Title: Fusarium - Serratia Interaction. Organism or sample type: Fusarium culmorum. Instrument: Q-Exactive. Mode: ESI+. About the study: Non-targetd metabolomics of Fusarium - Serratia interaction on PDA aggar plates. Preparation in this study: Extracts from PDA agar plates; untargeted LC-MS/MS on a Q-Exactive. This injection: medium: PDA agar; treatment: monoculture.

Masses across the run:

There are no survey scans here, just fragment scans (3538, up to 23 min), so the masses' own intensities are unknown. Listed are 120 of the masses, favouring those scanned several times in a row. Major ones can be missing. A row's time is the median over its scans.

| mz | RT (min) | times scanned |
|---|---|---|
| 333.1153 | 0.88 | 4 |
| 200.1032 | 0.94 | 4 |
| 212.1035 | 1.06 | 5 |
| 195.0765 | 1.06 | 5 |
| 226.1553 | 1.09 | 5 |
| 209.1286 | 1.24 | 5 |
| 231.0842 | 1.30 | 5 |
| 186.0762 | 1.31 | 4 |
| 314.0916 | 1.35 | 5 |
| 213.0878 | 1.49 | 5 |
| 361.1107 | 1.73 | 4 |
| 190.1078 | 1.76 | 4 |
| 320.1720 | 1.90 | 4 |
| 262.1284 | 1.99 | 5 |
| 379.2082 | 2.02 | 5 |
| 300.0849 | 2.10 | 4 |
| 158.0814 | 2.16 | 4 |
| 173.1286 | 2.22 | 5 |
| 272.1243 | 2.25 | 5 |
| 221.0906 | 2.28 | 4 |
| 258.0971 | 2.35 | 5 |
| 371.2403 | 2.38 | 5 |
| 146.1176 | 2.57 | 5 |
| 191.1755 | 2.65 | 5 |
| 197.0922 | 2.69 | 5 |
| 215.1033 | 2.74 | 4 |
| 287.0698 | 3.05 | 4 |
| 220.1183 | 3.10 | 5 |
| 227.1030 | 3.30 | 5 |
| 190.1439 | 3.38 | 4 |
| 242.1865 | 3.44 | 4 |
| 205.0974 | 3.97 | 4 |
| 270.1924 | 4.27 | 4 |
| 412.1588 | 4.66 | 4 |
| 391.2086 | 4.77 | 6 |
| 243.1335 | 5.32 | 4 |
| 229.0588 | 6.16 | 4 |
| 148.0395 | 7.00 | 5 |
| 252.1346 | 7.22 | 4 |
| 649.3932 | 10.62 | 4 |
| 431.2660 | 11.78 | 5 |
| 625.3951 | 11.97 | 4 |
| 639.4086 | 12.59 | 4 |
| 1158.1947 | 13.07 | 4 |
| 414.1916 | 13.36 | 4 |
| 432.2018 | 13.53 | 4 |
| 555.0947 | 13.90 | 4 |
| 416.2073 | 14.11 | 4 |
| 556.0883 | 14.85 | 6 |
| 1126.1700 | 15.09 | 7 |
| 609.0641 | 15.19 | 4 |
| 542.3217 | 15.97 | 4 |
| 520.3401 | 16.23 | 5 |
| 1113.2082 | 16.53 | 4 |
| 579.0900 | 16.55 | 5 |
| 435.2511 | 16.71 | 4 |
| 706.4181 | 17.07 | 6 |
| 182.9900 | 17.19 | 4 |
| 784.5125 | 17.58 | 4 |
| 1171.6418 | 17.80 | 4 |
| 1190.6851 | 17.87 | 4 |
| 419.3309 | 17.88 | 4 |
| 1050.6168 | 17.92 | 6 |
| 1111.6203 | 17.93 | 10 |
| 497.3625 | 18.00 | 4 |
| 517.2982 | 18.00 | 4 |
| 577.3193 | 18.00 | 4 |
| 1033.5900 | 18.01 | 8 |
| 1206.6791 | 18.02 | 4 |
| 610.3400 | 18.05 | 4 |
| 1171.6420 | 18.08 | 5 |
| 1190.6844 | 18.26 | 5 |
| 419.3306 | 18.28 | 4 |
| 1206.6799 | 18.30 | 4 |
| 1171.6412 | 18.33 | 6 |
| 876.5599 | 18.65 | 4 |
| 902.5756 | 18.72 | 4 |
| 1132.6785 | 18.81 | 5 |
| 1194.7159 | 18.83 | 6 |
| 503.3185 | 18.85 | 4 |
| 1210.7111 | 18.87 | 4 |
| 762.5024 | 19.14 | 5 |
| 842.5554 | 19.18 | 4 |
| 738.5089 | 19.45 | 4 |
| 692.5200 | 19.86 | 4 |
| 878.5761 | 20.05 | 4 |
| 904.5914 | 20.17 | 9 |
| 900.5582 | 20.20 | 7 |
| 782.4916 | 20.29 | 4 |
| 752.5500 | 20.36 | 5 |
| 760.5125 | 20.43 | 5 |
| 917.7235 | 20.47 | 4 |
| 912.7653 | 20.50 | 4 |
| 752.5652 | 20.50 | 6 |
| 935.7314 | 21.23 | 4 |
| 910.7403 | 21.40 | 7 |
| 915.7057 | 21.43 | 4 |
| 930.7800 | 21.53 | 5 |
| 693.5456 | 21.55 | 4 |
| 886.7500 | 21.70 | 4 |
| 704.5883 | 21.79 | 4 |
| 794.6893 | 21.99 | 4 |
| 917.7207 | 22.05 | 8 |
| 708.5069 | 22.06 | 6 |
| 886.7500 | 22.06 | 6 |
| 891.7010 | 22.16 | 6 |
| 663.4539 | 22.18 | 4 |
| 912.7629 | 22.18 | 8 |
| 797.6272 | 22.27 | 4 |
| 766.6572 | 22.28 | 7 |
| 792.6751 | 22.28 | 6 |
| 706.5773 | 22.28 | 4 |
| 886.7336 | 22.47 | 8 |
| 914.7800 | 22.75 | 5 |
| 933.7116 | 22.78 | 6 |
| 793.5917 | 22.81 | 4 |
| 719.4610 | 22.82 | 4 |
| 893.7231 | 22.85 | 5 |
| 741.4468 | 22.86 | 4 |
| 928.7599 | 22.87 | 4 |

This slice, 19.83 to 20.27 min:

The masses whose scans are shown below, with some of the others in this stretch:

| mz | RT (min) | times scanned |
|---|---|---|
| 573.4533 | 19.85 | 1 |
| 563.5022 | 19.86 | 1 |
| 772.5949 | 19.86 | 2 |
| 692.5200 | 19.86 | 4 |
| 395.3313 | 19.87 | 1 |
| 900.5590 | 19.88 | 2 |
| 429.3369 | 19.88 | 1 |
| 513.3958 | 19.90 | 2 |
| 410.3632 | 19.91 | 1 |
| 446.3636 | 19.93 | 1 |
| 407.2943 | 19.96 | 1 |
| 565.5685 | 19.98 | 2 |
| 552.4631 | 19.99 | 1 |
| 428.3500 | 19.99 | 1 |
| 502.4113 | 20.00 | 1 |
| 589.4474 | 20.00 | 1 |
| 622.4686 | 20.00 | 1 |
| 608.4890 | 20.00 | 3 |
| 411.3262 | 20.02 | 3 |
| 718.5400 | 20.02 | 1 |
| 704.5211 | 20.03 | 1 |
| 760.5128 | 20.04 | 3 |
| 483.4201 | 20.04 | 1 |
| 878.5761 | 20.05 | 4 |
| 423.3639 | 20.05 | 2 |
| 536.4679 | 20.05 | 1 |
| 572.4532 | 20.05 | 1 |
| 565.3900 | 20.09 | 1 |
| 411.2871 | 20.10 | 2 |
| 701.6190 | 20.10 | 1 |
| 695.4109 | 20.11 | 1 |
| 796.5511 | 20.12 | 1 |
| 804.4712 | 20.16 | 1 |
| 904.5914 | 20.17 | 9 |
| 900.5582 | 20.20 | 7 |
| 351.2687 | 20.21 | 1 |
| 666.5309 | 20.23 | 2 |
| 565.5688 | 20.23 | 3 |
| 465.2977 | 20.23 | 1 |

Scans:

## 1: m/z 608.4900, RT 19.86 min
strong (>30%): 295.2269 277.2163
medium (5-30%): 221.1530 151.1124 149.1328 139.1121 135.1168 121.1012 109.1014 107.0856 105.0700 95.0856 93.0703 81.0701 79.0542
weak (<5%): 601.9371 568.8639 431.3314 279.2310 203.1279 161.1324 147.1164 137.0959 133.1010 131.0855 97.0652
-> Ion formula probably C36H66NO6+.
Assigned peaks:
  m/z 79.0542 C6H7+
  m/z 81.0701 C6H9+
  m/z 93.0703 C7H9+
  m/z 95.0856 C7H11+
  m/z 105.0700 C8H9+
  m/z 107.0856 C8H11+
  m/z 109.1014 C8H13+
  m/z 121.1012 C9H13+
  m/z 131.0855 C10H11+
  m/z 135.1168 C10H15+
  m/z 137.0959 C9H13O+
  m/z 139.1121 C9H15O+
  m/z 149.1328 C11H17+
  m/z 151.1124 C10H15O+
  m/z 161.1324 C12H17+
  m/z 221.1530 C14H21O2+
  m/z 277.2163 C18H29O2+
  m/z 279.2310 C18H31O2+
  m/z 295.2269 C18H31O3+

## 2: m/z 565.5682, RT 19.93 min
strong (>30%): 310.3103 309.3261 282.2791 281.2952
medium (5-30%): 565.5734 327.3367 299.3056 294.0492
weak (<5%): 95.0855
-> Tentatively N-[2-(hexadecanoylamino)ethyl]octadecanamide, CCCCCCCCCCCCCCCCCC(=O)NCCNC(=O)CCCCCCCCCCCCCCC or a related isomer (C36H72N2O2, [M+H]+). Class: Fatty Acyls.
Assigned peaks:
  m/z 281.2952 C18H37N2+
  m/z 282.2791 C18H36NO+
  m/z 299.3056 C18H39N2O+
  m/z 309.3261 C20H41N2+
  m/z 310.3103 C20H40NO+
  m/z 327.3367 C20H43N2O+
  m/z 565.5734 C36H73N2O2+ (precursor)

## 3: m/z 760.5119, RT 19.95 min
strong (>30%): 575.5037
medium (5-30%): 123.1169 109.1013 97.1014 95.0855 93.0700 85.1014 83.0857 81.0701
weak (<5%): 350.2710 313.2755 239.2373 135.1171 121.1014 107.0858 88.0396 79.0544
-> Fragments are those of a phosphatidylserine. Mass fits PS 34:2, C40H74NO10P, as [M+H]+. Only the total of carbons and double bonds is known.
Assigned peaks:
  m/z 81.0701 C6H9+
  m/z 83.0857 C6H11+
  m/z 85.1014 C6H13+
  m/z 93.0700 C7H9+
  m/z 95.0855 C7H11+
  m/z 97.1014 C7H13+
  m/z 109.1013 C8H13+
  m/z 123.1169 C9H15+
  m/z 239.2373 C16H31O+
  m/z 575.5037 C37H67O4+

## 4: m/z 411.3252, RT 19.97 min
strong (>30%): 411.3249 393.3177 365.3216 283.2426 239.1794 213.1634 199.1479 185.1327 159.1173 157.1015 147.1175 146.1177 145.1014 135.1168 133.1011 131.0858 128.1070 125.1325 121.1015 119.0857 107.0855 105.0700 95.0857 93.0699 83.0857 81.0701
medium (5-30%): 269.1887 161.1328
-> Fragments with one fitting formula: 161.1328 C12H17+, 159.1173 C12H15+, 157.1015 C12H13+, 147.1175 C11H15+, 146.1177 C7H16NO2+, 145.1014 C11H13+, 135.1168 C10H15+, 133.1011 C10H13+, 131.0858 C10H11+, 125.1325 C9H17+, 121.1015 C9H13+, 119.0857 C9H11+, 107.0855 C8H11+, 105.0700 C8H9+, 95.0857 C7H11+, 93.0699 C7H9+, 83.0857 C6H11+, 81.0701 C6H9+.

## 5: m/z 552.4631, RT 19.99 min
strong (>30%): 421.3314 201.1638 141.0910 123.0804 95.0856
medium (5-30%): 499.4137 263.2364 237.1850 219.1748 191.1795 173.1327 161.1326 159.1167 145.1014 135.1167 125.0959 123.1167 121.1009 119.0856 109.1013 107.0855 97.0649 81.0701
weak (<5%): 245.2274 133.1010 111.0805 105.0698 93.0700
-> Likely formula C33H58O5 ([M+NH4]+, ion C33H62NO5+).
Assigned peaks:
  m/z 81.0701 C6H9+
  m/z 95.0856 C7H11+
  m/z 97.0649 C6H9O+
  m/z 107.0855 C8H11+
  m/z 109.1013 C8H13+
  m/z 119.0856 C9H11+
  m/z 121.1009 C9H13+
  m/z 123.0804 C8H11O+
  m/z 123.1167 C9H15+
  m/z 125.0959 C8H13O+
  m/z 135.1167 C10H15+
  m/z 141.0910 C8H13O2+
  m/z 145.1014 C11H13+
  m/z 159.1167 C12H15+
  m/z 161.1326 C12H17+
  m/z 173.1327 C13H17+
  m/z 191.1795 C14H23+
  m/z 201.1638 C15H21+
  m/z 219.1748 C15H23O+
  m/z 237.1850 C15H25O2+
  m/z 263.2364 C18H31O+
  m/z 421.3314 C26H45O4+
  m/z 499.4137 C33H55O3+

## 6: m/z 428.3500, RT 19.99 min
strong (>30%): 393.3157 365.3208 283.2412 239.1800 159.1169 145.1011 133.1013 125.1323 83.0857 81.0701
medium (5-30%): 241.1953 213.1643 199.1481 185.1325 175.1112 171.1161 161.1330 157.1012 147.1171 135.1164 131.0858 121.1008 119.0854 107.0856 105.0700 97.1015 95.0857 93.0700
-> Fragments with one fitting formula: 171.1161 C13H15+, 161.1330 C12H17+, 159.1169 C12H15+, 157.1012 C12H13+, 147.1171 C11H15+, 145.1011 C11H13+, 135.1164 C10H15+, 133.1013 C10H13+, 131.0858 C10H11+, 125.1323 C9H17+, 121.1008 C9H13+, 119.0854 C9H11+, 107.0856 C8H11+, 105.0700 C8H9+, 97.1015 C7H13+, 95.0857 C7H11+, 93.0700 C7H9+, 83.0857 C6H11+, 81.0701 C6H9+.

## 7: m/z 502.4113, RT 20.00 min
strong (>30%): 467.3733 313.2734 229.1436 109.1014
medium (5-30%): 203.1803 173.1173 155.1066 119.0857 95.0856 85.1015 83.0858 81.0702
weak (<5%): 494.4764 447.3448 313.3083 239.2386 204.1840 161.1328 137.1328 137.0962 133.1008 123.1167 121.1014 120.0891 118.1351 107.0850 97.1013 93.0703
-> Ion formula probably C28H56NO6+.
Assigned peaks:
  m/z 81.0702 C6H9+
  m/z 83.0858 C6H11+
  m/z 85.1015 C6H13+
  m/z 95.0856 C7H11+
  m/z 109.1014 C8H13+
  m/z 119.0857 C9H11+
  m/z 123.1167 C9H15+
  m/z 137.0962 C9H13O+
  m/z 155.1066 C9H15O2+
  m/z 161.1328 C12H17+
  m/z 173.1173 C9H17O3+
  m/z 203.1803 C15H23+
  m/z 229.1436 C12H21O4+
  m/z 313.2734 C19H37O3+
  m/z 467.3733 C28H51O5+

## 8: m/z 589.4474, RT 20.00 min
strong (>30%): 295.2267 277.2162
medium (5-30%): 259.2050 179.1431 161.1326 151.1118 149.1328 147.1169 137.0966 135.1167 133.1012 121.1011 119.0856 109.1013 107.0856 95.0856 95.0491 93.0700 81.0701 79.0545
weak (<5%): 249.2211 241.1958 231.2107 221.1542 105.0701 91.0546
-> Composition C36H61O6+; not identified further.
Assigned peaks:
  m/z 79.0545 C6H7+
  m/z 81.0701 C6H9+
  m/z 93.0700 C7H9+
  m/z 95.0491 C6H7O+
  m/z 95.0856 C7H11+
  m/z 105.0701 C8H9+
  m/z 107.0856 C8H11+
  m/z 109.1013 C8H13+
  m/z 119.0856 C9H11+
  m/z 121.1011 C9H13+
  m/z 133.1012 C10H13+
  m/z 135.1167 C10H15+
  m/z 137.0966 C9H13O+
  m/z 147.1169 C11H15+
  m/z 149.1328 C11H17+
  m/z 151.1118 C10H15O+
  m/z 161.1326 C12H17+
  m/z 179.1431 C12H19O+
  m/z 259.2050 C18H27O+
  m/z 277.2162 C18H29O2+
  m/z 295.2267 C18H31O3+

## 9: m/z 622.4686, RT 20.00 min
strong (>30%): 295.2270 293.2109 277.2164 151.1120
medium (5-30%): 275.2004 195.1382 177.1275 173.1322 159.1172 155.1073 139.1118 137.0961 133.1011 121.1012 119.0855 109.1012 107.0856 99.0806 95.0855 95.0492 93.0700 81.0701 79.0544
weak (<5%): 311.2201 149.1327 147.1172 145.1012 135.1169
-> Likely formula C36H60O7 ([M+NH4]+, ion C36H64NO7+).
Assigned peaks:
  m/z 79.0544 C6H7+
  m/z 81.0701 C6H9+
  m/z 93.0700 C7H9+
  m/z 95.0492 C6H7O+
  m/z 95.0855 C7H11+
  m/z 99.0806 C6H11O+
  m/z 107.0856 C8H11+
  m/z 109.1012 C8H13+
  m/z 119.0855 C9H11+
  m/z 121.1012 C9H13+
  m/z 133.1011 C10H13+
  m/z 135.1169 C10H15+
  m/z 137.0961 C9H13O+
  m/z 139.1118 C9H15O+
  m/z 145.1012 C11H13+
  m/z 147.1172 C11H15+
  m/z 149.1327 C11H17+
  m/z 151.1120 C10H15O+
  m/z 155.1073 C9H15O2+
  m/z 159.1172 C12H15+
  m/z 173.1322 C13H17+
  m/z 177.1275 C12H17O+
  m/z 195.1382 C12H19O2+
  m/z 275.2004 C18H27O2+
  m/z 277.2164 C18H29O2+
  m/z 293.2109 C18H29O3+
  m/z 295.2270 C18H31O3+

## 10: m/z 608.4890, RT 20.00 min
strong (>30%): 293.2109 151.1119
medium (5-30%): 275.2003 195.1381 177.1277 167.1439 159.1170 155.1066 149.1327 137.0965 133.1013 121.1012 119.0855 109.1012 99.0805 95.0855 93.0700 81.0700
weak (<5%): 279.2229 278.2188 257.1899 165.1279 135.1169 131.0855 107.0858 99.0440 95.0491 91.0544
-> Likely formula C36H62O6 ([M+NH4]+, ion C36H66NO6+).
Assigned peaks:
  m/z 81.0700 C6H9+
  m/z 91.0544 C7H7+
  m/z 93.0700 C7H9+
  m/z 95.0491 C6H7O+
  m/z 95.0855 C7H11+
  m/z 99.0440 C5H7O2+
  m/z 99.0805 C6H11O+
  m/z 107.0858 C8H11+
  m/z 109.1012 C8H13+
  m/z 119.0855 C9H11+
  m/z 121.1012 C9H13+
  m/z 131.0855 C10H11+
  m/z 133.1013 C10H13+
  m/z 135.1169 C10H15+
  m/z 137.0965 C9H13O+
  m/z 149.1327 C11H17+
  m/z 151.1119 C10H15O+
  m/z 155.1066 C9H15O2+
  m/z 159.1170 C12H15+
  m/z 167.1439 C11H19O+
  m/z 177.1277 C12H17O+
  m/z 195.1381 C12H19O2+
  m/z 275.2003 C18H27O2+
  m/z 293.2109 C18H29O3+

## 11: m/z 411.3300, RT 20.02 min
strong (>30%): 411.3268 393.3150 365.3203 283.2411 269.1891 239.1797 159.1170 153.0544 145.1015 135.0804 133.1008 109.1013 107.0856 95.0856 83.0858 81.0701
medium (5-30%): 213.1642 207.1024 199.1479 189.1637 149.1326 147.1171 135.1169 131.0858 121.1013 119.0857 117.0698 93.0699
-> Fragments with one fitting formula: 159.1170 C12H15+, 149.1326 C11H17+, 147.1171 C11H15+, 145.1015 C11H13+, 135.1169 C10H15+, 133.1008 C10H13+, 131.0858 C10H11+, 121.1013 C9H13+, 119.0857 C9H11+, 117.0698 C9H9+, 109.1013 C8H13+, 107.0856 C8H11+, 95.0856 C7H11+, 93.0699 C7H9+, 83.0858 C6H11+, 81.0701 C6H9+.

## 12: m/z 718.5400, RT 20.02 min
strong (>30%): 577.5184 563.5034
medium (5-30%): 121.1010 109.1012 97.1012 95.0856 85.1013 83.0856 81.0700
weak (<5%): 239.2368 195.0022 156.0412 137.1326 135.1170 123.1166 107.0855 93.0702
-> Level 3: PE 34:1 | C39H76NO8P | [M+H]+. Sum composition; the individual chains are not resolved.
Assigned peaks:
  m/z 81.0700 C6H9+
  m/z 83.0856 C6H11+
  m/z 85.1013 C6H13+
  m/z 95.0856 C7H11+
  m/z 97.1012 C7H13+
  m/z 109.1012 C8H13+
  m/z 121.1010 C9H13+
  m/z 123.1166 C9H15+
  m/z 135.1170 C10H15+
  m/z 563.5034 C36H67O4+
  m/z 577.5184 C37H69O4+

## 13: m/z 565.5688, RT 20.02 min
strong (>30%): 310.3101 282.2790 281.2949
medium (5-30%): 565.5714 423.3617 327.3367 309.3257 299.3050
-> Tentatively N-[2-(hexadecanoylamino)ethyl]octadecanamide, CCCCCCCCCCCCCCCCCC(=O)NCCNC(=O)CCCCCCCCCCCCCCC or a related isomer (C36H72N2O2, [M+H]+). Class: Fatty Acyls.
Assigned peaks:
  m/z 281.2949 C18H37N2+
  m/z 282.2790 C18H36NO+
  m/z 299.3050 C18H39N2O+
  m/z 309.3257 C20H41N2+
  m/z 310.3101 C20H40NO+
  m/z 327.3367 C20H43N2O+
  m/z 565.5714 C36H73N2O2+ (precursor)

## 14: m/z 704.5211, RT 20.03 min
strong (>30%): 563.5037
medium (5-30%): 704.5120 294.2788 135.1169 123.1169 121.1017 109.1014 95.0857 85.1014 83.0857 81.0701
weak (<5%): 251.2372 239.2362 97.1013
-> Lipid: PE 33:1 (C38H74NO8P, [M+H]+).
Assigned peaks:
  m/z 81.0701 C6H9+
  m/z 83.0857 C6H11+
  m/z 85.1014 C6H13+
  m/z 95.0857 C7H11+
  m/z 109.1014 C8H13+
  m/z 121.1017 C9H13+
  m/z 123.1169 C9H15+
  m/z 135.1169 C10H15+
  m/z 294.2788 C19H36NO+
  m/z 563.5037 C36H67O4+

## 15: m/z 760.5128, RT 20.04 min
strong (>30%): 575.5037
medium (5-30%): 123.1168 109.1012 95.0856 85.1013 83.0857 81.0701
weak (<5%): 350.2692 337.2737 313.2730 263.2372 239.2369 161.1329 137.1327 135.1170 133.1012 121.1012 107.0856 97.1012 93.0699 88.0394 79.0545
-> PS 34:2, C40H74NO10P, [M+H]+; phosphatidylserine by its class-specific fragments. Sum composition; the individual chains are not resolved.
Assigned peaks:
  m/z 81.0701 C6H9+
  m/z 83.0857 C6H11+
  m/z 85.1013 C6H13+
  m/z 93.0699 C7H9+
  m/z 95.0856 C7H11+
  m/z 97.1012 C7H13+
  m/z 109.1012 C8H13+
  m/z 123.1168 C9H15+
  m/z 350.2692 C21H36NO3+
  m/z 575.5037 C37H67O4+

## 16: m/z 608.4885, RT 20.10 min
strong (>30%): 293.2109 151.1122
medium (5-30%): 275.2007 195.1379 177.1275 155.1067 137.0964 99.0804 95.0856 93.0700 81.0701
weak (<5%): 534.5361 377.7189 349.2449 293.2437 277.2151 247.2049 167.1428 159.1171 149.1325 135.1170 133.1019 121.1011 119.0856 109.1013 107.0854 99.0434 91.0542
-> Likely formula C36H62O6 ([M+NH4]+, ion C36H66NO6+).
Assigned peaks:
  m/z 81.0701 C6H9+
  m/z 93.0700 C7H9+
  m/z 95.0856 C7H11+
  m/z 99.0804 C6H11O+
  m/z 133.1019 C10H13+
  m/z 137.0964 C9H13O+
  m/z 149.1325 C11H17+
  m/z 151.1122 C10H15O+
  m/z 155.1067 C9H15O2+
  m/z 159.1171 C12H15+
  m/z 177.1275 C12H17O+
  m/z 195.1379 C12H19O2+
  m/z 275.2007 C18H27O2+
  m/z 293.2109 C18H29O3+

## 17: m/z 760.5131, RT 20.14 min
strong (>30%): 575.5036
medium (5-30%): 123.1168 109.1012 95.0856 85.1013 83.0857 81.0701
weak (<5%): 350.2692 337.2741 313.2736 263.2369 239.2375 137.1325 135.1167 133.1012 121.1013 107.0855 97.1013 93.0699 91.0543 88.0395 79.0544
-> Lipid: PS 34:2 (C40H74NO10P, [M+H]+).
Assigned peaks:
  m/z 81.0701 C6H9+
  m/z 83.0857 C6H11+
  m/z 85.1013 C6H13+
  m/z 93.0699 C7H9+
  m/z 95.0856 C7H11+
  m/z 97.1013 C7H13+
  m/z 109.1012 C8H13+
  m/z 123.1168 C9H15+
  m/z 350.2692 C21H36NO3+
  m/z 575.5036 C37H67O4+

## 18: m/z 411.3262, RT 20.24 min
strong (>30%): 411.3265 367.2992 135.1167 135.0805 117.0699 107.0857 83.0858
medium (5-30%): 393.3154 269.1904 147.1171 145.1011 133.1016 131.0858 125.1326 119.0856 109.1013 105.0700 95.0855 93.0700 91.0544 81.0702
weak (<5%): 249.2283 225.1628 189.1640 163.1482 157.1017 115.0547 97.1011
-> Composition C28H43O2+; not identified further. Class: Steroids and steroid derivatives.
Assigned peaks:
  m/z 81.0702 C6H9+
  m/z 83.0858 C6H11+
  m/z 91.0544 C7H7+
  m/z 93.0700 C7H9+
  m/z 95.0855 C7H11+
  m/z 97.1011 C7H13+
  m/z 105.0700 C8H9+
  m/z 107.0857 C8H11+
  m/z 109.1013 C8H13+
  m/z 115.0547 C9H7+
  m/z 117.0699 C9H9+
  m/z 119.0856 C9H11+
  m/z 125.1326 C9H17+
  m/z 131.0858 C10H11+
  m/z 133.1016 C10H13+
  m/z 135.0805 C9H11O+
  m/z 135.1167 C10H15+
  m/z 145.1011 C11H13+
  m/z 147.1171 C11H15+
  m/z 157.1017 C12H13+
  m/z 163.1482 C12H19+
  m/z 189.1640 C14H21+
  m/z 269.1904 C19H25O+
  m/z 367.2992 C26H39O+
  m/z 393.3154 C28H41O+
  m/z 411.3265 C28H43O2+ (precursor)
Ranked candidates for C28H44O3 [M+H-H2O]+:
  Ergosterol peroxide, CC(C)C(C)C=CC(C)C1CCC2C1(C)CCC1C23C=CC2(CC(O)CCC12C)OO3, p=8%
  CC(C)C(C)C=CC(C)C1CCC2C(=CC3OOCC4=C3CC(O)CC4)CCCC21C, p=5%
  not listed, p=87%

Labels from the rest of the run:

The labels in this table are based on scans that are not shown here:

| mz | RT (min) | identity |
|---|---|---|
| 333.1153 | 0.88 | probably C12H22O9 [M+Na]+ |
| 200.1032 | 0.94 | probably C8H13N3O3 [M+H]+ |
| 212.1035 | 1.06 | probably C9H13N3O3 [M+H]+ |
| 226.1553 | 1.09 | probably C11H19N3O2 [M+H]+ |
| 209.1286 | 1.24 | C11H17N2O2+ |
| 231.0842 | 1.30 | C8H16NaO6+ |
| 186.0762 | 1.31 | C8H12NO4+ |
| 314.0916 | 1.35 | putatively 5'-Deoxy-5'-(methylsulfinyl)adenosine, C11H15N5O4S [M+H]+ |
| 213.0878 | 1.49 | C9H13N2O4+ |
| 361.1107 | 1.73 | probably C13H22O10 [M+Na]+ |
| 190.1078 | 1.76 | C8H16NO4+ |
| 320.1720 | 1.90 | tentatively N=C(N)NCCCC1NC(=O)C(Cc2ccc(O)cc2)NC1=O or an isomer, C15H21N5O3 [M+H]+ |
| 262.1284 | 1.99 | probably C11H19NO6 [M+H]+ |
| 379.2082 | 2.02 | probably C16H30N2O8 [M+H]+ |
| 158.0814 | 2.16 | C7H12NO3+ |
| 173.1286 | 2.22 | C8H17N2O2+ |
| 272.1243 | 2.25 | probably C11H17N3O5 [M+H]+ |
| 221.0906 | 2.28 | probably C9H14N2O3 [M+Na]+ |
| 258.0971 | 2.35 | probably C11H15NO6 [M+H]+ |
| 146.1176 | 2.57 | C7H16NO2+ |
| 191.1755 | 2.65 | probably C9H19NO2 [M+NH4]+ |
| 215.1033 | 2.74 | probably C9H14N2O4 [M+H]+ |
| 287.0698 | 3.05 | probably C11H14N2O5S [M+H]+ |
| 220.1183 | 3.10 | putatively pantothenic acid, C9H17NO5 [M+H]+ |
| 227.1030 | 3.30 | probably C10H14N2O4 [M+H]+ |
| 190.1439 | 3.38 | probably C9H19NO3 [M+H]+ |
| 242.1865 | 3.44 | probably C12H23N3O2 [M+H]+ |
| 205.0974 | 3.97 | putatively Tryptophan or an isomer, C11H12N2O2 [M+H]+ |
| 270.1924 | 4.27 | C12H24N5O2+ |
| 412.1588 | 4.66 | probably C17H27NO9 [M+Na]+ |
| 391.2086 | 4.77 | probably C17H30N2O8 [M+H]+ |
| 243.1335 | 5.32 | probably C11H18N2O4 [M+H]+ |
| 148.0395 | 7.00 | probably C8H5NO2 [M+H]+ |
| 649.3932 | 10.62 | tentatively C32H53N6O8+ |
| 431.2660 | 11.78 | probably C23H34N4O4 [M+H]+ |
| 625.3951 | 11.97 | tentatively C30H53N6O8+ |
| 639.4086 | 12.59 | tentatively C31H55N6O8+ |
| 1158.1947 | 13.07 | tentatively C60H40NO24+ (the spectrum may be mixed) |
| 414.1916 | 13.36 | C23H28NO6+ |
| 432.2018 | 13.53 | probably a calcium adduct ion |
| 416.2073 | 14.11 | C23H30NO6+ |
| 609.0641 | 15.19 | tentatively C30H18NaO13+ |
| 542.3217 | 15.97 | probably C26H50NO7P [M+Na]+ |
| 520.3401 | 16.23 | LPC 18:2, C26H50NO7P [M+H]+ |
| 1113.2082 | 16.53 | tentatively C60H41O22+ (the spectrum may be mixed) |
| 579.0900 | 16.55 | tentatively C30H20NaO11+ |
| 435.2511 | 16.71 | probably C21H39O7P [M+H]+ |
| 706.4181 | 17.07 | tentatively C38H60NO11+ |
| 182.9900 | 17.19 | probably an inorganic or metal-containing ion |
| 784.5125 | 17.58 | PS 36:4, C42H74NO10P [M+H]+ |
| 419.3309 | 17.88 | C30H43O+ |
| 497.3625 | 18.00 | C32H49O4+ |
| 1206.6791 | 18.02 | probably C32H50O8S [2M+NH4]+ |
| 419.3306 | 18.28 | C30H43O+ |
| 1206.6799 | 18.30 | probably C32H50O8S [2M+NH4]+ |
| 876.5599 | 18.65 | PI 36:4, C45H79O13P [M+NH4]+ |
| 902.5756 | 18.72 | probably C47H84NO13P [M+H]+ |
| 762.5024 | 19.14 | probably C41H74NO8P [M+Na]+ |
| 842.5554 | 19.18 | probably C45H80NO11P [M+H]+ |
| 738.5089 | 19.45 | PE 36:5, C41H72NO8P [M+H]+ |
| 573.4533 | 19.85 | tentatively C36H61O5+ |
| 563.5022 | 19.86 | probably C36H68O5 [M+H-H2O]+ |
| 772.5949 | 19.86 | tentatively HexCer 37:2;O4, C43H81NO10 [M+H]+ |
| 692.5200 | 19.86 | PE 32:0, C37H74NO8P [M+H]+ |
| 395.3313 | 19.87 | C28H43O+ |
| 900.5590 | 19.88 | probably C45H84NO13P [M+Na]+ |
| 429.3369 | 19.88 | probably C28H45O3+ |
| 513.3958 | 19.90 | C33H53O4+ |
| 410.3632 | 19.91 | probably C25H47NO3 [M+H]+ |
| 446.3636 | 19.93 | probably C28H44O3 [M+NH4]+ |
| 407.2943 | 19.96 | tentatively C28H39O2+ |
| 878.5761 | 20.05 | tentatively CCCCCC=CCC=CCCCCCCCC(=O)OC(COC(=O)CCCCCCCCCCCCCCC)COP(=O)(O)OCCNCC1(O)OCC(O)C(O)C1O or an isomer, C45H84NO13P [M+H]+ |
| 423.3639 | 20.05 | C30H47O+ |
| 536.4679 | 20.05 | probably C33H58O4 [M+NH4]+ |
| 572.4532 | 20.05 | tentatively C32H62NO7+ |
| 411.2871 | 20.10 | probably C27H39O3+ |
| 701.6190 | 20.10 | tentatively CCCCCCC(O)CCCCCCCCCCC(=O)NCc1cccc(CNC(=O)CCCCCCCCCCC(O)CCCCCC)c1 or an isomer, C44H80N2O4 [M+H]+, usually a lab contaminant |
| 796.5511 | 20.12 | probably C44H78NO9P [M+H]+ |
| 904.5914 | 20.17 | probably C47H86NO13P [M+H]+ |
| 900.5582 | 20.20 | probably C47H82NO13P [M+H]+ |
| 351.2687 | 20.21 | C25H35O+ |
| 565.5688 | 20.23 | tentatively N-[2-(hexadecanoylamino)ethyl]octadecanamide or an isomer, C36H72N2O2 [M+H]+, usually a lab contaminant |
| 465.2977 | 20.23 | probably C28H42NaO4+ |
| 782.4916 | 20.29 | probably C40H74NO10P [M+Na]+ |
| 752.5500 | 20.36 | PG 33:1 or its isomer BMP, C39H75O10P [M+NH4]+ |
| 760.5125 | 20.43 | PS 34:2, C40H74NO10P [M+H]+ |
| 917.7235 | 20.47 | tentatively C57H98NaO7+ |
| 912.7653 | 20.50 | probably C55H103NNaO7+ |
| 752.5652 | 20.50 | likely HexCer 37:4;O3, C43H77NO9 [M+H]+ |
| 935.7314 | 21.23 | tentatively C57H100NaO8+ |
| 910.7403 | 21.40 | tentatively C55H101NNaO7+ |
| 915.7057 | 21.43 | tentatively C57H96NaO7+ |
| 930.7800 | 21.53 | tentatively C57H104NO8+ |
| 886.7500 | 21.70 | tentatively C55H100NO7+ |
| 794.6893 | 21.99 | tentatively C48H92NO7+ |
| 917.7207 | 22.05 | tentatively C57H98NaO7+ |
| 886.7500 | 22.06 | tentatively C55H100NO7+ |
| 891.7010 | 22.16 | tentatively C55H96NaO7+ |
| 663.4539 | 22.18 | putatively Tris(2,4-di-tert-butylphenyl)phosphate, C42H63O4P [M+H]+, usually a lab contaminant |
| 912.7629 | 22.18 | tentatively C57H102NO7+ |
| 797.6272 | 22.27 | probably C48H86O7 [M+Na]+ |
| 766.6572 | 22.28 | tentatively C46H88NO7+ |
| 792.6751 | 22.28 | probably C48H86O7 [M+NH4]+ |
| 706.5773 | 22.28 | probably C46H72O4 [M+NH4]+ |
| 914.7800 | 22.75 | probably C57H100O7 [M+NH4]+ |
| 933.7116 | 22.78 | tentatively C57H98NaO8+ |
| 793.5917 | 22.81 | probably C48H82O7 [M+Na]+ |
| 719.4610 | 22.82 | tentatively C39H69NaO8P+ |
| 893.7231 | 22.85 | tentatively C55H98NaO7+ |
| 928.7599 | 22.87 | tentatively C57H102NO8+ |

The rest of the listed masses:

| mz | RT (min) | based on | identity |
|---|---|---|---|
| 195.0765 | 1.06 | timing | probably [M+H-NH3]+ of the molecule that gives 212.1035 (C9H13N3O3) |
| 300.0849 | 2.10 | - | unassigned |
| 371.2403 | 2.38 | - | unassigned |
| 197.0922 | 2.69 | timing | probably [M+H-H2O]+ of the molecule that gives 215.1033 (C9H14N2O4) |
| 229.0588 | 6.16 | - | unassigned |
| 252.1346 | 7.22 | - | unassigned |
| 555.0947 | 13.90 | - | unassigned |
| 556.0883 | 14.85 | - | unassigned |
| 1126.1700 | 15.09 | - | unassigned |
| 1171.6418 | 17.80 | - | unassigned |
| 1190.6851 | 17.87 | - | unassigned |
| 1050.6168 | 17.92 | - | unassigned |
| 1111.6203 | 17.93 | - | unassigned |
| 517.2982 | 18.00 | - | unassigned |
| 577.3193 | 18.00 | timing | probably [M+H-H2O]+ of the molecule that gives 1206.6791 (C32H50O8S) |
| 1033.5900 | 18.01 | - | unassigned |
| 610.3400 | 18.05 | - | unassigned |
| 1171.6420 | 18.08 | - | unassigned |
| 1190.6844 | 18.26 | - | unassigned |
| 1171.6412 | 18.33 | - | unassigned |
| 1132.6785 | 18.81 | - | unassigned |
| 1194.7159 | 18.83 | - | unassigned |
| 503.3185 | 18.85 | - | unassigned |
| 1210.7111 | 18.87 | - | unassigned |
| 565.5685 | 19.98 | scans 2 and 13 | tentatively N-[2-(hexadecanoylamino)ethyl]octadecanamide or an isomer, C36H72N2O2 [M+H]+, usually a lab contaminant |
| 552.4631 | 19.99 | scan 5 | probably C33H58O5 [M+NH4]+ |
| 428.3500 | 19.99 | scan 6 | unassigned |
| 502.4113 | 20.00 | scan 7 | tentatively C28H56NO6+ |
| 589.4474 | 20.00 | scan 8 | C36H61O6+ |
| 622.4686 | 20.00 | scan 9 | probably C36H60O7 [M+NH4]+ |
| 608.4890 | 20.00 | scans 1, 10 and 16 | probably C36H62O6 [M+NH4]+ |
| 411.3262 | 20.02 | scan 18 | C28H43O2+ |
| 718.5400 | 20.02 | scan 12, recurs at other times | PE 34:1, C39H76NO8P [M+H]+ (perhaps background, or a peak's tail) |
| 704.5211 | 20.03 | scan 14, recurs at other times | PE 33:1, C38H74NO8P [M+H]+ (perhaps background, or a peak's tail) |
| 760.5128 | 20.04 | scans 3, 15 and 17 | PS 34:2, C40H74NO10P [M+H]+ |
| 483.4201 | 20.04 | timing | probably [M+H-2H2O]+ of the molecule that gives 536.4679 (C33H58O4) |
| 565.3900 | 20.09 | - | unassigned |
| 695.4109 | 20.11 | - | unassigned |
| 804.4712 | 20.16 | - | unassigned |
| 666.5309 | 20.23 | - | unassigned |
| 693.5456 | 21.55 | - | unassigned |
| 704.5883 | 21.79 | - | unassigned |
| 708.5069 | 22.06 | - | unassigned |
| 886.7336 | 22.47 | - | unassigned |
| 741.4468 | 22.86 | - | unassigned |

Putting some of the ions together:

- At 1.06 min, 2 masses probably come from one molecule, C9H13N3O3: 212.1035 [M+H]+ and 195.0765 [M+H-NH3]+.
- At 2.74 min, 2 masses probably come from one molecule, C9H14N2O4: 215.1033 [M+H]+ and 197.0922 [M+H-H2O]+.
- At 18.02 min, 2 masses probably come from one molecule, C32H50O8S: 1206.6791 [2M+NH4]+ and 577.3193 [M+H-H2O]+.
- At 20.05 min, 2 masses probably come from one molecule, C33H58O4: 536.4679 [M+NH4]+ and 483.4201 [M+H-2H2O]+.